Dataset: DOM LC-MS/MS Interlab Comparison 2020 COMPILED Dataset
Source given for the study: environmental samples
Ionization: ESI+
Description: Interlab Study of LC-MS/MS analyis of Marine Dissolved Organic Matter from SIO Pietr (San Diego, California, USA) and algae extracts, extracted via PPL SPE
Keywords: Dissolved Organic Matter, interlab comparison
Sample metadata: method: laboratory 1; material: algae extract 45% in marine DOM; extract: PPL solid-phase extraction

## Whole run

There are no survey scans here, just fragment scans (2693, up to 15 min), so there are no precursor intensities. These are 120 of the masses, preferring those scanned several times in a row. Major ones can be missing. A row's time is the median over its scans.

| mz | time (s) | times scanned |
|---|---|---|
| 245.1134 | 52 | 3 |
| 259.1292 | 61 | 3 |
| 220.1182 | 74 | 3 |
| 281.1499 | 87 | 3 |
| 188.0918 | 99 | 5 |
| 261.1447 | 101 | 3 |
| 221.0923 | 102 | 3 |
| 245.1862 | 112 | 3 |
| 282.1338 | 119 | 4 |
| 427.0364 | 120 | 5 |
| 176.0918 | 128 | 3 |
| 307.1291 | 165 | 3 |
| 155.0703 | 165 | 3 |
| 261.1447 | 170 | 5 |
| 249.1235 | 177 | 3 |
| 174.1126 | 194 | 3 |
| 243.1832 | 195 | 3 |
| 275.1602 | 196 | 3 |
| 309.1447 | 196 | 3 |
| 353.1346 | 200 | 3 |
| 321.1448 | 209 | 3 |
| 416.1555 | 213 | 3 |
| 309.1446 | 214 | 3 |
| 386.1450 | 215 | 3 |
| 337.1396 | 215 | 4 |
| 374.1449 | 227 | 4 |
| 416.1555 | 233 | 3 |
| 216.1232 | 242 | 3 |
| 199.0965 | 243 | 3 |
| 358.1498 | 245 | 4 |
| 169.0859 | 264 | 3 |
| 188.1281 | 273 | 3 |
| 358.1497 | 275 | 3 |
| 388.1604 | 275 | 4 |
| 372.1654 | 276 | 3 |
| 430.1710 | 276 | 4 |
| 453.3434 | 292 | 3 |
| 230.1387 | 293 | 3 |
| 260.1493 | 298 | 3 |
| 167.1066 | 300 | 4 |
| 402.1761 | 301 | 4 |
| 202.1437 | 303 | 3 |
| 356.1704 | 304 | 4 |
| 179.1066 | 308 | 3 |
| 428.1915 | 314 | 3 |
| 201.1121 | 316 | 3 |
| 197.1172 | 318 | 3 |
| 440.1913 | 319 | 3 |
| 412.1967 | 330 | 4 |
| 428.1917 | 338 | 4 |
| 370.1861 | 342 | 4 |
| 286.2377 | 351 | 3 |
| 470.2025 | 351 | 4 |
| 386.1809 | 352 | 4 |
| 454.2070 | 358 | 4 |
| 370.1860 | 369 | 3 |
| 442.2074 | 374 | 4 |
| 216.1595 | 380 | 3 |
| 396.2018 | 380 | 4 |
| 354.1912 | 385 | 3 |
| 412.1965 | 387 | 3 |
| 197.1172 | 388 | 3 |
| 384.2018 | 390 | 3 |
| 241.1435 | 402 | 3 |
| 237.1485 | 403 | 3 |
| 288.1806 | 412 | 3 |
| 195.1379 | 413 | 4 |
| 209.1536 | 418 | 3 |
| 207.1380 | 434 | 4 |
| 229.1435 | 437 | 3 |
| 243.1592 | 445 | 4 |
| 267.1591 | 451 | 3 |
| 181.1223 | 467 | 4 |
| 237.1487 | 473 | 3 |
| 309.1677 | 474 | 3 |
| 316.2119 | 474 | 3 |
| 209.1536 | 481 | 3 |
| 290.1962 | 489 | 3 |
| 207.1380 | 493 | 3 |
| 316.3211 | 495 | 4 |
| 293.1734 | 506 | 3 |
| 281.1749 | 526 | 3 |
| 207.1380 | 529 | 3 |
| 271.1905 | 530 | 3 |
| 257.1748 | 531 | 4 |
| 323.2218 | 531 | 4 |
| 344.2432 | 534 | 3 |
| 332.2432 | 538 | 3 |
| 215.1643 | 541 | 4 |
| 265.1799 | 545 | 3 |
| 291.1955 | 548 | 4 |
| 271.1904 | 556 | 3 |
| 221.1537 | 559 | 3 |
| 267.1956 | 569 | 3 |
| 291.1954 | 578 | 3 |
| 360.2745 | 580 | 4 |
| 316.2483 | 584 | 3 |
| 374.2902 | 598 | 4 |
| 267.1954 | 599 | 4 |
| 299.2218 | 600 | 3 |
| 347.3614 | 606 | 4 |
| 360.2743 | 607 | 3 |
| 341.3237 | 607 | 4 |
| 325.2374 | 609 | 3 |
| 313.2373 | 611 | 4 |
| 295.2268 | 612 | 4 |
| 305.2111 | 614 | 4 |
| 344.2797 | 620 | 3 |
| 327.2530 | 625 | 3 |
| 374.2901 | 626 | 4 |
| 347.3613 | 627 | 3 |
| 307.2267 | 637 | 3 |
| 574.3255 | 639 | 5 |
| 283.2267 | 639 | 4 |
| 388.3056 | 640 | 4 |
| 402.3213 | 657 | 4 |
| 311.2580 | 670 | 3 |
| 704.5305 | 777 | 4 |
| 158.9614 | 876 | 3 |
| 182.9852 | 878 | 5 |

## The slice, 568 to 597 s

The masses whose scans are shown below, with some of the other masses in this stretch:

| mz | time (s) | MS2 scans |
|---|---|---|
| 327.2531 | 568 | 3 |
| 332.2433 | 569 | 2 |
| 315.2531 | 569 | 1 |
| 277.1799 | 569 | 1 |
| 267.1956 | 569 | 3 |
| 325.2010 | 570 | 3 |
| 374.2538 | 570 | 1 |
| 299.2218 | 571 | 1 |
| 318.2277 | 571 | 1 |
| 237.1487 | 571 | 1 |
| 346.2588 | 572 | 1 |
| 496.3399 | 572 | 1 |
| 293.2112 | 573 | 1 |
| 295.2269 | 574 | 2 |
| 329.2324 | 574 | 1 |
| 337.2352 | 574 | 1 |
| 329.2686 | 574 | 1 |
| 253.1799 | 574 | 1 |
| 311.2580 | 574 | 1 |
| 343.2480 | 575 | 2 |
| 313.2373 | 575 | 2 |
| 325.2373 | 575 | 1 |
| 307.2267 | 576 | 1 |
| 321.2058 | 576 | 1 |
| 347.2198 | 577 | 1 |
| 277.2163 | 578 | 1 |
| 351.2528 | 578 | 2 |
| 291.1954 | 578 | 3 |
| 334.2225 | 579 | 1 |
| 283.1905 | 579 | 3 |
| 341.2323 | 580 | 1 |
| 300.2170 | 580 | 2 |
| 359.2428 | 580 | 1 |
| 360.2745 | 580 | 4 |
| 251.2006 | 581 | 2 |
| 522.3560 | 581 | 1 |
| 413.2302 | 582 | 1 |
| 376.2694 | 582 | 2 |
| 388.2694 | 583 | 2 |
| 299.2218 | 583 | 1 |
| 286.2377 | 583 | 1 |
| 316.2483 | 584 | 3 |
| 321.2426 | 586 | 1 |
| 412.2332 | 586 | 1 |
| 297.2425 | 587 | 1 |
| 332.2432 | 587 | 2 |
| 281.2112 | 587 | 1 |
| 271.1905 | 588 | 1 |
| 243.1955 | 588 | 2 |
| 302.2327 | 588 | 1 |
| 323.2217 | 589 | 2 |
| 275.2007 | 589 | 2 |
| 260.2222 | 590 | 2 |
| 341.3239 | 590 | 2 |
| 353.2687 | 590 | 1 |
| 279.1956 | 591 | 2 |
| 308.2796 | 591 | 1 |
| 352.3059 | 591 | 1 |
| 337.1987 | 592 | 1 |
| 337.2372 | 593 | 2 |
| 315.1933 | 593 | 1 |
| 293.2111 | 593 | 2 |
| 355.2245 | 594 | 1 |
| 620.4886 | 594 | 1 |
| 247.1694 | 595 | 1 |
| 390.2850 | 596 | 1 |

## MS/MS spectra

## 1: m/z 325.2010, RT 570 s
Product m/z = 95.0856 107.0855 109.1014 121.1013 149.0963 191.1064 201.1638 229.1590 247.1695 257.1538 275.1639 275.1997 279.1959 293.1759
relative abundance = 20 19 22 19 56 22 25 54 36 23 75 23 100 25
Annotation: Ion formula C18H29O5+; adduct and structure open. (p = 1.00).
Peak formulas, by exact mass:
293.1759: C17H25O4+ (CH4O lost)
279.1959: C17H27O3+ (CH2O2 lost)
275.1639: C17H23O3+
257.1538: C17H21O2+
247.1695: C16H23O2+ (C2H6O3 lost)
229.1590: C16H21O+
201.1638: C15H21+ (C3H8O5 lost)
191.1064: C12H15O2+ (C6H14O3 lost)
149.0963: C10H13O+ (C8H16O4 lost)
109.1014: C8H13+
107.0855: C8H11+
95.0856: C7H11+

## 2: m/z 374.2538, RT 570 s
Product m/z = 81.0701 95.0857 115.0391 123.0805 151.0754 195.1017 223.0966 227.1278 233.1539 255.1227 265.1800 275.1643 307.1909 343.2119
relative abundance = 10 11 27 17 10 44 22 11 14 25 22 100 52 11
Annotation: C19H36NO6+; most likely C19H32O6 as [M+NH4]+. No structure assigned. (p = 0.99).
Peak formulas, by exact mass:
343.2119: C18H31O6+ (CH5N lost)
307.1909: C18H27O4+
275.1643: C17H23O3+
265.1800: C16H25O3+
227.1278: C12H19O4+ (C7H17NO2 lost)
195.1017: C11H15O3+
151.0754: C9H11O2+
123.0805: C8H11O+
115.0391: C5H7O3+
95.0857: C7H11+
81.0701: C6H9+

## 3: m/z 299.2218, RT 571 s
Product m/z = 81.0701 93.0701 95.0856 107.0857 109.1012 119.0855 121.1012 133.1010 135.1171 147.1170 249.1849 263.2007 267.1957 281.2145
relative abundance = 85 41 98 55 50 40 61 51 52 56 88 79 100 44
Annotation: Ion formula C17H31O4+; adduct and structure open. (p = 1.00).
Peak formulas, by exact mass:
267.1957: C16H27O3+ (CH4O lost)
263.2007: C17H27O2+ (2 H2O lost)
249.1849: C16H25O2+
147.1170: C11H15+
135.1171: C10H15+ (C7H16O4 lost)
133.1010: C10H13+
119.0855: C9H11+
109.1012: C8H13+ (C9H18O4 lost)
107.0857: C8H11+ (C9H20O4 lost)
95.0856: C7H11+
93.0701: C7H9+
81.0701: C6H9+

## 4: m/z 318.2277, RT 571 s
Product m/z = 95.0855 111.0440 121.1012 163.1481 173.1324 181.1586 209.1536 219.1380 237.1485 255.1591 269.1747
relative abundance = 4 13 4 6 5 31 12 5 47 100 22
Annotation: Ion formula C16H32NO5+; adduct and structure open. (p = 0.99).
Peak formulas, by exact mass:
269.1747: C15H25O4+
255.1591: C14H23O4+
237.1485: C14H21O3+
219.1380: C14H19O2+
209.1536: C13H21O2+
181.1586: C12H21O+ (C4H11NO4 lost)
173.1324: C13H17+
163.1481: C12H19+
111.0440: C6H7O2+
95.0855: C7H11+

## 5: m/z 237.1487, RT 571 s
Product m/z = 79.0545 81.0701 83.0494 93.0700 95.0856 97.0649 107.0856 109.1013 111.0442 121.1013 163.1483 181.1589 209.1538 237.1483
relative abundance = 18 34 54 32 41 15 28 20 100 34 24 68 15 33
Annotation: Ion formula C14H21O3+; adduct and structure open. (p = 1.00).
Peak formulas, by exact mass:
237.1483: C14H21O3+ precursor
209.1538: C13H21O2+ (CO lost)
181.1589: C12H21O+ (C2O2 lost)
163.1483: C12H19+ (C2H2O3 lost)
111.0442: C6H7O2+ (C8H14O lost)
109.1013: C8H13+ (C6H8O3 lost)
107.0856: C8H11+ (C6H10O3 lost)
97.0649: C6H9O+ (C8H12O2 lost)
95.0856: C7H11+ (C7H10O3 lost)
93.0700: C7H9+ (C7H12O3 lost)
83.0494: C5H7O+ (C9H14O2 lost)
81.0701: C6H9+ (C8H12O3 lost)
79.0545: C6H7+ (C8H14O3 lost)

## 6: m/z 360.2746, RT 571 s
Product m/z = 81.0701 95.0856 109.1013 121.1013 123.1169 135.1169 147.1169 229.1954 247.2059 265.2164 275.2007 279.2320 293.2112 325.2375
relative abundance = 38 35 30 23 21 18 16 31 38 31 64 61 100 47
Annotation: Ion formula C19H38NO5+; adduct and structure open. (p = 1.00).
Peak formulas, by exact mass:
325.2375: C19H33O4+ (H2O + NH3 lost)
293.2112: C18H29O3+
279.2320: C18H31O2+
275.2007: C18H27O2+
265.2164: C17H29O2+
247.2059: C17H27O+
229.1954: C17H25+
147.1169: C11H15+
135.1169: C10H15+
123.1169: C9H15+
109.1013: C8H13+
95.0856: C7H11+
81.0701: C6H9+

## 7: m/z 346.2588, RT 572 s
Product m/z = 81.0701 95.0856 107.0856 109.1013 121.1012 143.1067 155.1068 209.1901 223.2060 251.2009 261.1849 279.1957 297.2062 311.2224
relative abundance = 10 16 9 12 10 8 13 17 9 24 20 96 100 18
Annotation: C18H36NO5+; most likely C18H32O5 as [M+NH4]+. No structure assigned. (p = 0.98).
Peak formulas, by exact mass:
311.2224: C18H31O4+ (H2O + NH3 lost)
297.2062: C17H29O4+
279.1957: C17H27O3+
261.1849: C17H25O2+
251.2009: C16H27O2+
223.2060: C15H27O+ (C3H9NO4 lost)
209.1901: C14H25O+ (C4H11NO4 lost)
155.1068: C9H15O2+ (C9H21NO3 lost)
143.1067: C8H15O2+
109.1013: C8H13+
107.0856: C8H11+
95.0856: C7H11+
81.0701: C6H9+

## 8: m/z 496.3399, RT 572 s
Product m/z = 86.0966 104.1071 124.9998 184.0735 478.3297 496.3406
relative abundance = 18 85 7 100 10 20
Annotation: [M+H]+ of LPC 16:0, C24H50NO7P (rule-based lipid annotation). The spectrum gives chain length, not branching or attachment site.
Peak formulas, by exact mass:
496.3406: C24H51NO7P+ precursor
478.3297: C24H49NO6P+ (H2O lost)
184.0735: C5H15NO4P+
124.9998: C2H6O4P+
104.1071: C5H14NO+
86.0966: C5H12N+

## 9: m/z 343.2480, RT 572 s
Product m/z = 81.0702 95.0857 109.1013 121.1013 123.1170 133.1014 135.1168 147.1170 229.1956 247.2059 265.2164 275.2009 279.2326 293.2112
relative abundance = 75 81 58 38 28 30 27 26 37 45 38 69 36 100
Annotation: C19H35O5+; most likely C19H34O5 as [M+H]+. No structure assigned. (p = 0.97).
Peak formulas, by exact mass:
293.2112: C18H29O3+
279.2326: C18H31O2+ (CH2O2 + H2O lost)
275.2009: C18H27O2+
265.2164: C17H29O2+ (C2H6O3 lost)
247.2059: C17H27O+
229.1956: C17H25+
147.1170: C11H15+
135.1168: C10H15+
133.1014: C10H13+
123.1170: C9H15+
109.1013: C8H13+
95.0857: C7H11+
81.0702: C6H9+

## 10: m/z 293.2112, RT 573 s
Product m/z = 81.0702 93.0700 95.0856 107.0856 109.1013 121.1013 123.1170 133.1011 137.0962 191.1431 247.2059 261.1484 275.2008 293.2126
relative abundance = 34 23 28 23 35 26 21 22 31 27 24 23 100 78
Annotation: Ion formula C18H29O3+; adduct and structure open. (p = 0.99).
Peak formulas, by exact mass:
293.2126: C18H29O3+ precursor
275.2008: C18H27O2+ (H2O lost)
247.2059: C17H27O+ (CH2O2 lost)
191.1431: C13H19O+ (C5H10O2 lost)
137.0962: C9H13O+ (C9H16O2 lost)
133.1011: C10H13+ (C8H16O3 lost)
123.1170: C9H15+ (C9H14O3 lost)
109.1013: C8H13+ (C10H16O3 lost)
107.0856: C8H11+ (C10H18O3 lost)
95.0856: C7H11+ (C11H18O3 lost)
93.0700: C7H9+
81.0702: C6H9+

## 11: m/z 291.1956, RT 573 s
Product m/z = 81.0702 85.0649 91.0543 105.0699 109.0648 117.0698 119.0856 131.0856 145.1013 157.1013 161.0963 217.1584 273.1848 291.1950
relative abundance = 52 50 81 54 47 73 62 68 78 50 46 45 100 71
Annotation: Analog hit: Damsin | C=C1C(=O)OC2C1CCC(C)C1CCC(=O)C12C | [M+H]+ | delta +42.0470 | +C3H6. 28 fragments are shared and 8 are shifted. Formula C18H26O3, [M+H]+. The formula is firmer than the structure.
Peak formulas, by exact mass:
291.1950: C18H27O3+ precursor
273.1848: C18H25O2+ (H2O lost)
217.1584: C15H21O+ (C3H6O2 lost)
161.0963: C11H13O+ (C7H14O2 lost)
157.1013: C12H13+ (C6H14O3 lost)
145.1013: C11H13+ (C7H14O3 lost)
131.0856: C10H11+ (C8H16O3 lost)
119.0856: C9H11+ (C9H16O3 lost)
117.0698: C9H9+ (C9H18O3 lost)
109.0648: C7H9O+ (C11H18O2 lost)
105.0699: C8H9+ (C10H18O3 lost)
91.0543: C7H7+
81.0702: C6H9+

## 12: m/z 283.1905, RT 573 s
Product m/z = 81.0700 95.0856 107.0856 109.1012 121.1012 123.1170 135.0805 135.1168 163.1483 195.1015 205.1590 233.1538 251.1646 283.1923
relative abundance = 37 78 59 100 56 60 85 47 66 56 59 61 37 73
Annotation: Ion formula C16H27O4+; adduct and structure open. (p = 1.00).
Peak formulas, by exact mass:
283.1923: C16H27O4+ precursor
251.1646: C15H23O3+ (CH4O lost)
233.1538: C15H21O2+
205.1590: C14H21O+ (C2H6O3 lost)
195.1015: C11H15O3+ (C5H12O lost)
163.1483: C12H19+ (C4H8O4 lost)
135.1168: C10H15+ (C6H12O4 lost)
135.0805: C9H11O+ (C7H16O3 lost)
123.1170: C9H15+ (C7H12O4 lost)
109.1012: C8H13+ (C8H14O4 lost)
107.0856: C8H11+ (C8H16O4 lost)
95.0856: C7H11+ (C9H16O4 lost)
81.0700: C6H9+

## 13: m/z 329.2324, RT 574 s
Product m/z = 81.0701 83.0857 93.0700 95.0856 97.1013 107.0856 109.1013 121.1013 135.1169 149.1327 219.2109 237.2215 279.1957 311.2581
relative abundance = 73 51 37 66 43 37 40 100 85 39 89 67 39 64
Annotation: Ion formula C18H33O5+; adduct and structure open. (p = 0.98).
Peak formulas, by exact mass:
279.1957: C17H27O3+
237.2215: C16H29O+ (C2H4O4 lost)
219.2109: C16H27+ (C2H6O5 lost)
149.1327: C11H17+ (C7H16O5 lost)
135.1169: C10H15+ (C8H18O5 lost)
109.1013: C8H13+
107.0856: C8H11+
97.1013: C7H13+
95.0856: C7H11+
93.0700: C7H9+
83.0857: C6H11+
81.0701: C6H9+

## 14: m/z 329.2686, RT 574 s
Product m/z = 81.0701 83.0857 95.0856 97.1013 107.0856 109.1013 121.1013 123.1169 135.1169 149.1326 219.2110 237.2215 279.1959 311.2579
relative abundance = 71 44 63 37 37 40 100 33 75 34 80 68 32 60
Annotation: Ion formula C19H37O4+; adduct and structure open. (p = 1.00).
Peak formulas, by exact mass:
311.2579: C19H35O3+ (H2O lost)
237.2215: C16H29O+ (C3H8O3 lost)
219.2110: C16H27+
149.1326: C11H17+
135.1169: C10H15+
123.1169: C9H15+
109.1013: C8H13+
107.0856: C8H11+
97.1013: C7H13+
95.0856: C7H11+
83.0857: C6H11+
81.0701: C6H9+

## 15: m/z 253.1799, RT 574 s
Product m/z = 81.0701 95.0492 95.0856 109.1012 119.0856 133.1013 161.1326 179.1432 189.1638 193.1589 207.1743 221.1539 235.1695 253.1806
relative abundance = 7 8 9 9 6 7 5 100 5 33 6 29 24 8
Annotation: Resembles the [M+H]+ spectrum of Methyl jasmonate (CCC=CCC1C(=O)CCC1CC(=O)OC, m/z 225.1485); the precursor differs by +C2H4. 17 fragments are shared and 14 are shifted. Likely C15H24O3, observed as [M+H]+. The scaffold is a hypothesis.
Peak formulas, by exact mass:
253.1806: C15H25O3+ precursor
235.1695: C15H23O2+ (H2O lost)
221.1539: C14H21O2+ (CH4O lost)
193.1589: C13H21O+ (C2H4O2 lost)
189.1638: C14H21+ (CH2O2 + H2O lost)
179.1432: C12H19O+ (C3H6O2 lost)
161.1326: C12H17+ (C3H8O3 lost)
133.1013: C10H13+ (C5H12O3 lost)
119.0856: C9H11+ (C6H14O3 lost)
109.1012: C8H13+ (C7H12O3 lost)
95.0856: C7H11+ (C8H14O3 lost)
95.0492: C6H7O+ (C9H18O2 lost)
81.0701: C6H9+ (C9H16O3 lost)

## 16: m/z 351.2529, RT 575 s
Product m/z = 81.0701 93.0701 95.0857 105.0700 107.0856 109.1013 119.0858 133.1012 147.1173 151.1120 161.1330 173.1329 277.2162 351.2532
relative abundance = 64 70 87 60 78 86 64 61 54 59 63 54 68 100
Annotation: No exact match. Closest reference: FA 18:2;O3 ([M+H-2H2O]+ 293.2111), shifted by +58.0419 (+C3H6O). (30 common, 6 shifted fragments) That gives C21H35O4+. The scaffold is a hypothesis.
Peak formulas, by exact mass:
351.2532: C21H35O4+ precursor
173.1329: C13H17+ (C8H18O4 lost)
161.1330: C12H17+ (C9H18O4 lost)
151.1120: C10H15O+
147.1173: C11H15+
133.1012: C10H13+
119.0858: C9H11+
109.1013: C8H13+
107.0856: C8H11+
105.0700: C8H9+
95.0857: C7H11+
93.0701: C7H9+
81.0701: C6H9+

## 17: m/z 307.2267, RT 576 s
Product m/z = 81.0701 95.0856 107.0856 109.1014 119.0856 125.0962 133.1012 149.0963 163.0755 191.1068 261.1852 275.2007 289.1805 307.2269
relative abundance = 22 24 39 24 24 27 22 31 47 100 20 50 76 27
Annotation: Ion formula C19H31O3+; adduct and structure open. A better scan would help confirm this. (p = 0.97).
Peak formulas, by exact mass:
307.2269: C19H31O3+ precursor
275.2007: C18H27O2+ (CH4O lost)
261.1852: C17H25O2+ (C2H6O lost)
191.1068: C12H15O2+ (C7H16O lost)
163.0755: C10H11O2+ (C9H20O lost)
149.0963: C10H13O+ (C9H18O2 lost)
133.1012: C10H13+ (C9H18O3 lost)
125.0962: C8H13O+ (C11H18O2 lost)
119.0856: C9H11+ (C10H20O3 lost)
109.1014: C8H13+ (C11H18O3 lost)
107.0856: C8H11+
95.0856: C7H11+
81.0701: C6H9+

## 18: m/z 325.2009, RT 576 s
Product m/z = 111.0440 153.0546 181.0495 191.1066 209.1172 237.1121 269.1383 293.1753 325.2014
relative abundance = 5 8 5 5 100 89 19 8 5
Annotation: Tentative composition C18H29O5+. (p = 0.84).
Peak formulas, by exact mass:
325.2014: C18H29O5+ precursor
293.1753: C17H25O4+ (CH4O lost)
269.1383: C14H21O5+ (C4H8 lost)
237.1121: C13H17O4+ (C5H12O lost)
209.1172: C12H17O3+ (C6H12O2 lost)
191.1066: C12H15O2+ (C6H14O3 lost)
181.0495: C9H9O4+ (C9H20O lost)
153.0546: C8H9O3+ (C10H20O2 lost)
111.0440: C6H7O2+

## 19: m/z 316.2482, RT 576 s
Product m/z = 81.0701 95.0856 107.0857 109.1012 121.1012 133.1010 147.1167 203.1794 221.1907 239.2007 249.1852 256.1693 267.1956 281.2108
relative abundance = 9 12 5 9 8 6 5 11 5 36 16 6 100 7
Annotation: Ion formula C17H34NO4+; adduct and structure open. (p = 1.00).
Peak formulas, by exact mass:
281.2108: C17H29O3+ (H2O + NH3 lost)
267.1956: C16H27O3+
249.1852: C16H25O2+
239.2007: C15H27O2+ (C2H7NO2 lost)
221.1907: C15H25O+
203.1794: C15H23+
147.1167: C11H15+
133.1010: C10H13+
109.1012: C8H13+
107.0857: C8H11+
95.0856: C7H11+
81.0701: C6H9+

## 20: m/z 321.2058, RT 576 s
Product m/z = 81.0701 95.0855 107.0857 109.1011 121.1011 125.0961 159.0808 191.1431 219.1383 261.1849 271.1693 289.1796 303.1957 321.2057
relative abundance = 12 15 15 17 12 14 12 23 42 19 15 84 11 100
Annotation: Ion formula C19H29O4+; adduct and structure open. (p = 1.00).
Peak formulas, by exact mass:
321.2057: C19H29O4+ precursor
303.1957: C19H27O3+ (H2O lost)
289.1796: C18H25O3+ (CH4O lost)
271.1693: C18H23O2+
261.1849: C17H25O2+ (C2H4O2 lost)
219.1383: C14H19O2+ (C5H10O2 lost)
191.1431: C13H19O+ (C6H10O3 lost)
159.0808: C11H11O+ (C8H18O3 lost)
125.0961: C8H13O+ (C11H16O3 lost)
109.1011: C8H13+
107.0857: C8H11+
95.0855: C7H11+
81.0701: C6H9+

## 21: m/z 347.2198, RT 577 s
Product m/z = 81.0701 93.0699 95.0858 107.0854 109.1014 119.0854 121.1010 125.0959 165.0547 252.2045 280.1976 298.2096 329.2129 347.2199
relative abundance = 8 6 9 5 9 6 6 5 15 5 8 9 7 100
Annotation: Tentative composition C19H32NaO4+. This ion alone may not settle the call. (p = 0.89).
Peak formulas, by exact mass:
347.2199: C19H32NaO4+ precursor
165.0547: C9H9O3+
125.0959: C8H13O+
119.0854: C9H11+
109.1014: C8H13+
107.0854: C8H11+
95.0858: C7H11+
93.0699: C7H9+
81.0701: C6H9+

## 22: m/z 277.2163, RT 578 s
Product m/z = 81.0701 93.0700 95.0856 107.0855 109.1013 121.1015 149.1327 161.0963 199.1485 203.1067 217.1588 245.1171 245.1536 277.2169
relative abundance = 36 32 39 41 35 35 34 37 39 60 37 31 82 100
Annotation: Ion formula C18H29O2+; adduct and structure open. (p = 1.00).
Peak formulas, by exact mass:
277.2169: C18H29O2+ precursor
217.1588: C15H21O+ (C3H8O lost)
199.1485: C15H19+
161.0963: C11H13O+ (C7H16O lost)
149.1327: C11H17+ (C7H12O2 lost)
109.1013: C8H13+ (C10H16O2 lost)
107.0855: C8H11+ (C10H18O2 lost)
95.0856: C7H11+ (C11H18O2 lost)
93.0700: C7H9+ (C11H20O2 lost)
81.0701: C6H9+ (C12H20O2 lost)

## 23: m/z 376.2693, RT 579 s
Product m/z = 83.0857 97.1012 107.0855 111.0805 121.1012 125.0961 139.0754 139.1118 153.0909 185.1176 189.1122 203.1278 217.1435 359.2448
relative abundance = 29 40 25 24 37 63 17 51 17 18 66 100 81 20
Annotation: C19H38NO6+; most likely C19H34O6 as [M+NH4]+. No structure assigned. (p = 0.86).
Peak formulas, by exact mass:
217.1435: C11H21O4+ (C8H17NO2 lost)
203.1278: C10H19O4+ (C9H19NO2 lost)
189.1122: C9H17O4+ (C10H21NO2 lost)
185.1176: C10H17O3+ (C9H21NO3 lost)
153.0909: C9H13O2+
139.1118: C9H15O+
139.0754: C8H11O2+
125.0961: C8H13O+
111.0805: C7H11O+
107.0855: C8H11+
97.1012: C7H13+
83.0857: C6H11+

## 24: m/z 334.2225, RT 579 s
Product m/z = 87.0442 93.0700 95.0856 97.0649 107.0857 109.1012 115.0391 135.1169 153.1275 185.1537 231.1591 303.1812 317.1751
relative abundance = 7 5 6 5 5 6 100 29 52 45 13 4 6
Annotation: C16H32NO6+; most likely C16H28O6 as [M+NH4]+. No structure assigned. (p = 0.93). Class: Fatty Acyls.
Peak formulas, by exact mass:
303.1812: C15H27O6+ (CH5N lost)
231.1591: C12H23O4+ (C4H9NO2 lost)
185.1537: C11H21O2+ (C5H11NO4 lost)
153.1275: C10H17O+ (C6H15NO5 lost)
135.1169: C10H15+
115.0391: C5H7O3+
109.1012: C8H13+
107.0857: C8H11+
97.0649: C6H9O+
95.0856: C7H11+
93.0700: C7H9+
87.0442: C4H7O2+

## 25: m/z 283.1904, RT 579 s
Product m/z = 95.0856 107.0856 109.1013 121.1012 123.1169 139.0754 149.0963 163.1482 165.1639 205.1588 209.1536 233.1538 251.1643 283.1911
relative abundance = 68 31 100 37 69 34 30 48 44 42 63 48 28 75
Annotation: Ion formula C16H27O4+; adduct and structure open. (p = 1.00).
Peak formulas, by exact mass:
283.1911: C16H27O4+ precursor
251.1643: C15H23O3+ (CH4O lost)
233.1538: C15H21O2+
209.1536: C13H21O2+ (C3H6O2 lost)
205.1588: C14H21O+ (C2H6O3 lost)
165.1639: C12H21+ (C4H6O4 lost)
163.1482: C12H19+ (C4H8O4 lost)
149.0963: C10H13O+ (C6H14O3 lost)
139.0754: C8H11O2+ (C8H16O2 lost)
123.1169: C9H15+ (C7H12O4 lost)
109.1013: C8H13+ (C8H14O4 lost)
107.0856: C8H11+ (C8H16O4 lost)
95.0856: C7H11+ (C9H16O4 lost)

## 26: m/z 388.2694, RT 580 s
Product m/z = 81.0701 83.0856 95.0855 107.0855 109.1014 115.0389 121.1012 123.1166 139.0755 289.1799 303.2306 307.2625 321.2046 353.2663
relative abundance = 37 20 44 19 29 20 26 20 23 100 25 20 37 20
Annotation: C20H38NO6+; most likely C20H34O6 as [M+NH4]+. No structure assigned. (p = 0.95).
Peak formulas, by exact mass:
289.1799: C18H25O3+
139.0755: C8H11O2+
123.1166: C9H15+
115.0389: C5H7O3+
109.1014: C8H13+
107.0855: C8H11+
95.0855: C7H11+
83.0856: C6H11+
81.0701: C6H9+

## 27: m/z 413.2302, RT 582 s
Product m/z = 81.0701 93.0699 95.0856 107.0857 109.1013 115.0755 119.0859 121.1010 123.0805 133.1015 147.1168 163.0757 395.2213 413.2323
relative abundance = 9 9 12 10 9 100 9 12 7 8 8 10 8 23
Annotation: Small ions: 147.1168 C11H15+, 133.1015 C10H13+, 123.0805 C8H11O+, 119.0859 C9H11+, 115.0755 C6H11O2+, 109.1013 C8H13+, 107.0857 C8H11+, 95.0856 C7H11+, 93.0699 C7H9+, 81.0701 C6H9+. Formula candidates: C23H34NaO5+ 0.14. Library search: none.

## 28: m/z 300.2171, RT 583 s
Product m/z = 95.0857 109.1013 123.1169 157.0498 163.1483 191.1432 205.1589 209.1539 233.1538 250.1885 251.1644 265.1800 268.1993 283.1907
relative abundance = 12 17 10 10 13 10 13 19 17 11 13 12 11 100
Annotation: Ion formula C16H30NO4+; adduct and structure open. (p = 1.00).
Peak formulas, by exact mass:
283.1907: C16H27O4+ (NH3 lost)
265.1800: C16H25O3+ (H2O + NH3 lost)
251.1644: C15H23O3+
233.1538: C15H21O2+
209.1539: C13H21O2+ (C3H9NO2 lost)
205.1589: C14H21O+
191.1432: C13H19O+
163.1483: C12H19+ (C4H11NO4 lost)
157.0498: C7H9O4+ (C9H21N lost)
123.1169: C9H15+ (C7H15NO4 lost)
109.1013: C8H13+ (C8H17NO4 lost)
95.0857: C7H11+

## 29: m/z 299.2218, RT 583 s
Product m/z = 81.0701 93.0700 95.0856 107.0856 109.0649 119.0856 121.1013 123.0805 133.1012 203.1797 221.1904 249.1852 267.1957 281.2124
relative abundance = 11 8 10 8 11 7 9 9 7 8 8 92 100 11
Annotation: A weak lead: FA 16:2;O2 methyl ester, C17H30O4, [M+H]+. (p = 0.54).
Peak formulas, by exact mass:
267.1957: C16H27O3+ (CH4O lost)
249.1852: C16H25O2+
221.1904: C15H25O+ (C2H6O3 lost)
203.1797: C15H23+
133.1012: C10H13+
123.0805: C8H11O+ (C9H20O3 lost)
119.0856: C9H11+
109.0649: C7H9O+ (C10H22O3 lost)
107.0856: C8H11+ (C9H20O4 lost)
95.0856: C7H11+
93.0700: C7H9+
81.0701: C6H9+

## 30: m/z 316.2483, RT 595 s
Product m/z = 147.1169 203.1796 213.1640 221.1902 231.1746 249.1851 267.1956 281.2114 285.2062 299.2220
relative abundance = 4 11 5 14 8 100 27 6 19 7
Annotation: This mass peaks at the same time as that of scan 29, and together they fit one molecule, C17H30O4, as [M+H]+ there and [M+NH4]+ here. The ion is then C17H34NO4+.
Peak formulas, by exact mass:
299.2220: C17H31O4+ (NH3 lost)
285.2062: C16H29O4+ (CH5N lost)
281.2114: C17H29O3+ (H2O + NH3 lost)
267.1956: C16H27O3+
249.1851: C16H25O2+
231.1746: C16H23O+
221.1902: C15H25O+
213.1640: C16H21+
203.1796: C15H23+
147.1169: C11H15+

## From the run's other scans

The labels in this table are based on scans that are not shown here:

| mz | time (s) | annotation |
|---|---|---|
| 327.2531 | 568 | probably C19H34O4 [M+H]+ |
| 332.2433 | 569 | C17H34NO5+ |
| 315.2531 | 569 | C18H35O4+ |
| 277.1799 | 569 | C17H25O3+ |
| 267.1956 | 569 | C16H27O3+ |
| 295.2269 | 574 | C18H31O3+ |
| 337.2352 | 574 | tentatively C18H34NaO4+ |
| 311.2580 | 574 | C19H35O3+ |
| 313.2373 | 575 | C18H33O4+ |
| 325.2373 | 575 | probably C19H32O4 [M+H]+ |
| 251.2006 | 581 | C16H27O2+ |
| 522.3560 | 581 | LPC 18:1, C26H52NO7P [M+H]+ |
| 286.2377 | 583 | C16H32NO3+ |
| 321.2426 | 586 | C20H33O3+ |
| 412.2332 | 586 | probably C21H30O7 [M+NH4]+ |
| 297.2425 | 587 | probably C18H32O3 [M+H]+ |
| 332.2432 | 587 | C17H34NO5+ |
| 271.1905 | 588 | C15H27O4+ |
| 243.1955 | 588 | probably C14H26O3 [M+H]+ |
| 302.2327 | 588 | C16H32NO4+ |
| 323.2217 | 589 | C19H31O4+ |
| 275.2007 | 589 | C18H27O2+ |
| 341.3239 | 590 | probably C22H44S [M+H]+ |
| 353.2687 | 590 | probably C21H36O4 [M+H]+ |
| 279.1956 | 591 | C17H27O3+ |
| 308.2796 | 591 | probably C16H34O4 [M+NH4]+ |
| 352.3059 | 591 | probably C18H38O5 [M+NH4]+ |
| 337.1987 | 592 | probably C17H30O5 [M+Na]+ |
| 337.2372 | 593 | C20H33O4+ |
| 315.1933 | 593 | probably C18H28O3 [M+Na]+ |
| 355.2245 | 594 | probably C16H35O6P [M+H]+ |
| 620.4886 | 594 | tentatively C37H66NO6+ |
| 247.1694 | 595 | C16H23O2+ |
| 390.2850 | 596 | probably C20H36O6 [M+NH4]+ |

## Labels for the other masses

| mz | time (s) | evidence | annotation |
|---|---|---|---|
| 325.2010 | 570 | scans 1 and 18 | C18H29O5+ |
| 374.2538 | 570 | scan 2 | probably C19H32O6 [M+NH4]+ |
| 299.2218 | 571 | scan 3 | C17H31O4+ |
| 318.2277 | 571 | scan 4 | C16H32NO5+ |
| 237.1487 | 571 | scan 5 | C14H21O3+ |
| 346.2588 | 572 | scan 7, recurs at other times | probably C18H32O5 [M+NH4]+ (perhaps background, or a peak's tail) |
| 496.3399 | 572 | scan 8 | LPC 16:0, C24H50NO7P [M+H]+ |
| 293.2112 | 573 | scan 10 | C18H29O3+ |
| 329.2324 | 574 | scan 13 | C18H33O5+ |
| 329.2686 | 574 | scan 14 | C19H37O4+ |
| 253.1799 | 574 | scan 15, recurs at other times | probably C15H24O3 [M+H]+ (perhaps background, or a peak's tail) |
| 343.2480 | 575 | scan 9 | probably C19H34O5 [M+H]+ |
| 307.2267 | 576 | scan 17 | probably C19H31O3+ |
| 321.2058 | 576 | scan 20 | C19H29O4+ |
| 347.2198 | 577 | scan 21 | tentatively C19H32NaO4+ |
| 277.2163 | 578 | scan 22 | C18H29O2+ |
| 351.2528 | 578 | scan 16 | C21H35O4+ |
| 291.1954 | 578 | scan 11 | probably C18H26O3 [M+H]+ |
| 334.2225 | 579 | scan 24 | probably C16H28O6 [M+NH4]+ |
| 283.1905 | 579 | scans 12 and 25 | C16H27O4+ |
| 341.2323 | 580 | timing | probably [M+H-H2O]+ of the molecule that gives 376.2694 (C19H34O6) |
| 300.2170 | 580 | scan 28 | C16H30NO4+ |
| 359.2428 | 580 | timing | probably [M+H]+ of the molecule that gives 376.2694 (C19H34O6) |
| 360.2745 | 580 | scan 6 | C19H38NO5+ |
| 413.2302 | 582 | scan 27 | unknown |
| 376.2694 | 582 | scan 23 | probably C19H34O6 [M+NH4]+ |
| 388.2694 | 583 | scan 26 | probably C20H34O6 [M+NH4]+ |
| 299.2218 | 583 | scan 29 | tentatively FA 16:2;O2 methyl ester, C17H30O4 [M+H]+ |
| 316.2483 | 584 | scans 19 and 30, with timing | probably [M+NH4]+ of the molecule that gives 299.2218 (tentatively FA 16:2;O2 methyl ester) |
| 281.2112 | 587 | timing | probably [M+H-H2O]+ of the molecule that gives 299.2218 (tentatively FA 16:2;O2 methyl ester) |
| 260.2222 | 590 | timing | probably [M+NH4]+ of the molecule that gives 243.1955 (C14H26O3) |
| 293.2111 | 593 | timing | probably [M+H]+ of the molecule that gives 315.1933 (C18H28O3) |

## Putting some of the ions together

- At 582 s, 3 masses probably come from one molecule, C19H34O6: 376.2694 [M+NH4]+, 359.2428 [M+H]+ and 341.2323 [M+H-H2O]+.
- At 583 s, 3 masses probably come from one molecule, tentatively FA 16:2;O2 methyl ester (C17H30O4): 299.2218 [M+H]+, 316.2483 [M+NH4]+ and 281.2112 [M+H-H2O]+.
- At 588 s, 2 masses probably come from one molecule, C14H26O3: 243.1955 [M+H]+ and 260.2222 [M+NH4]+.
- At 593 s, 2 masses probably come from one molecule, C18H28O3: 315.1933 [M+Na]+ and 293.2111 [M+H]+.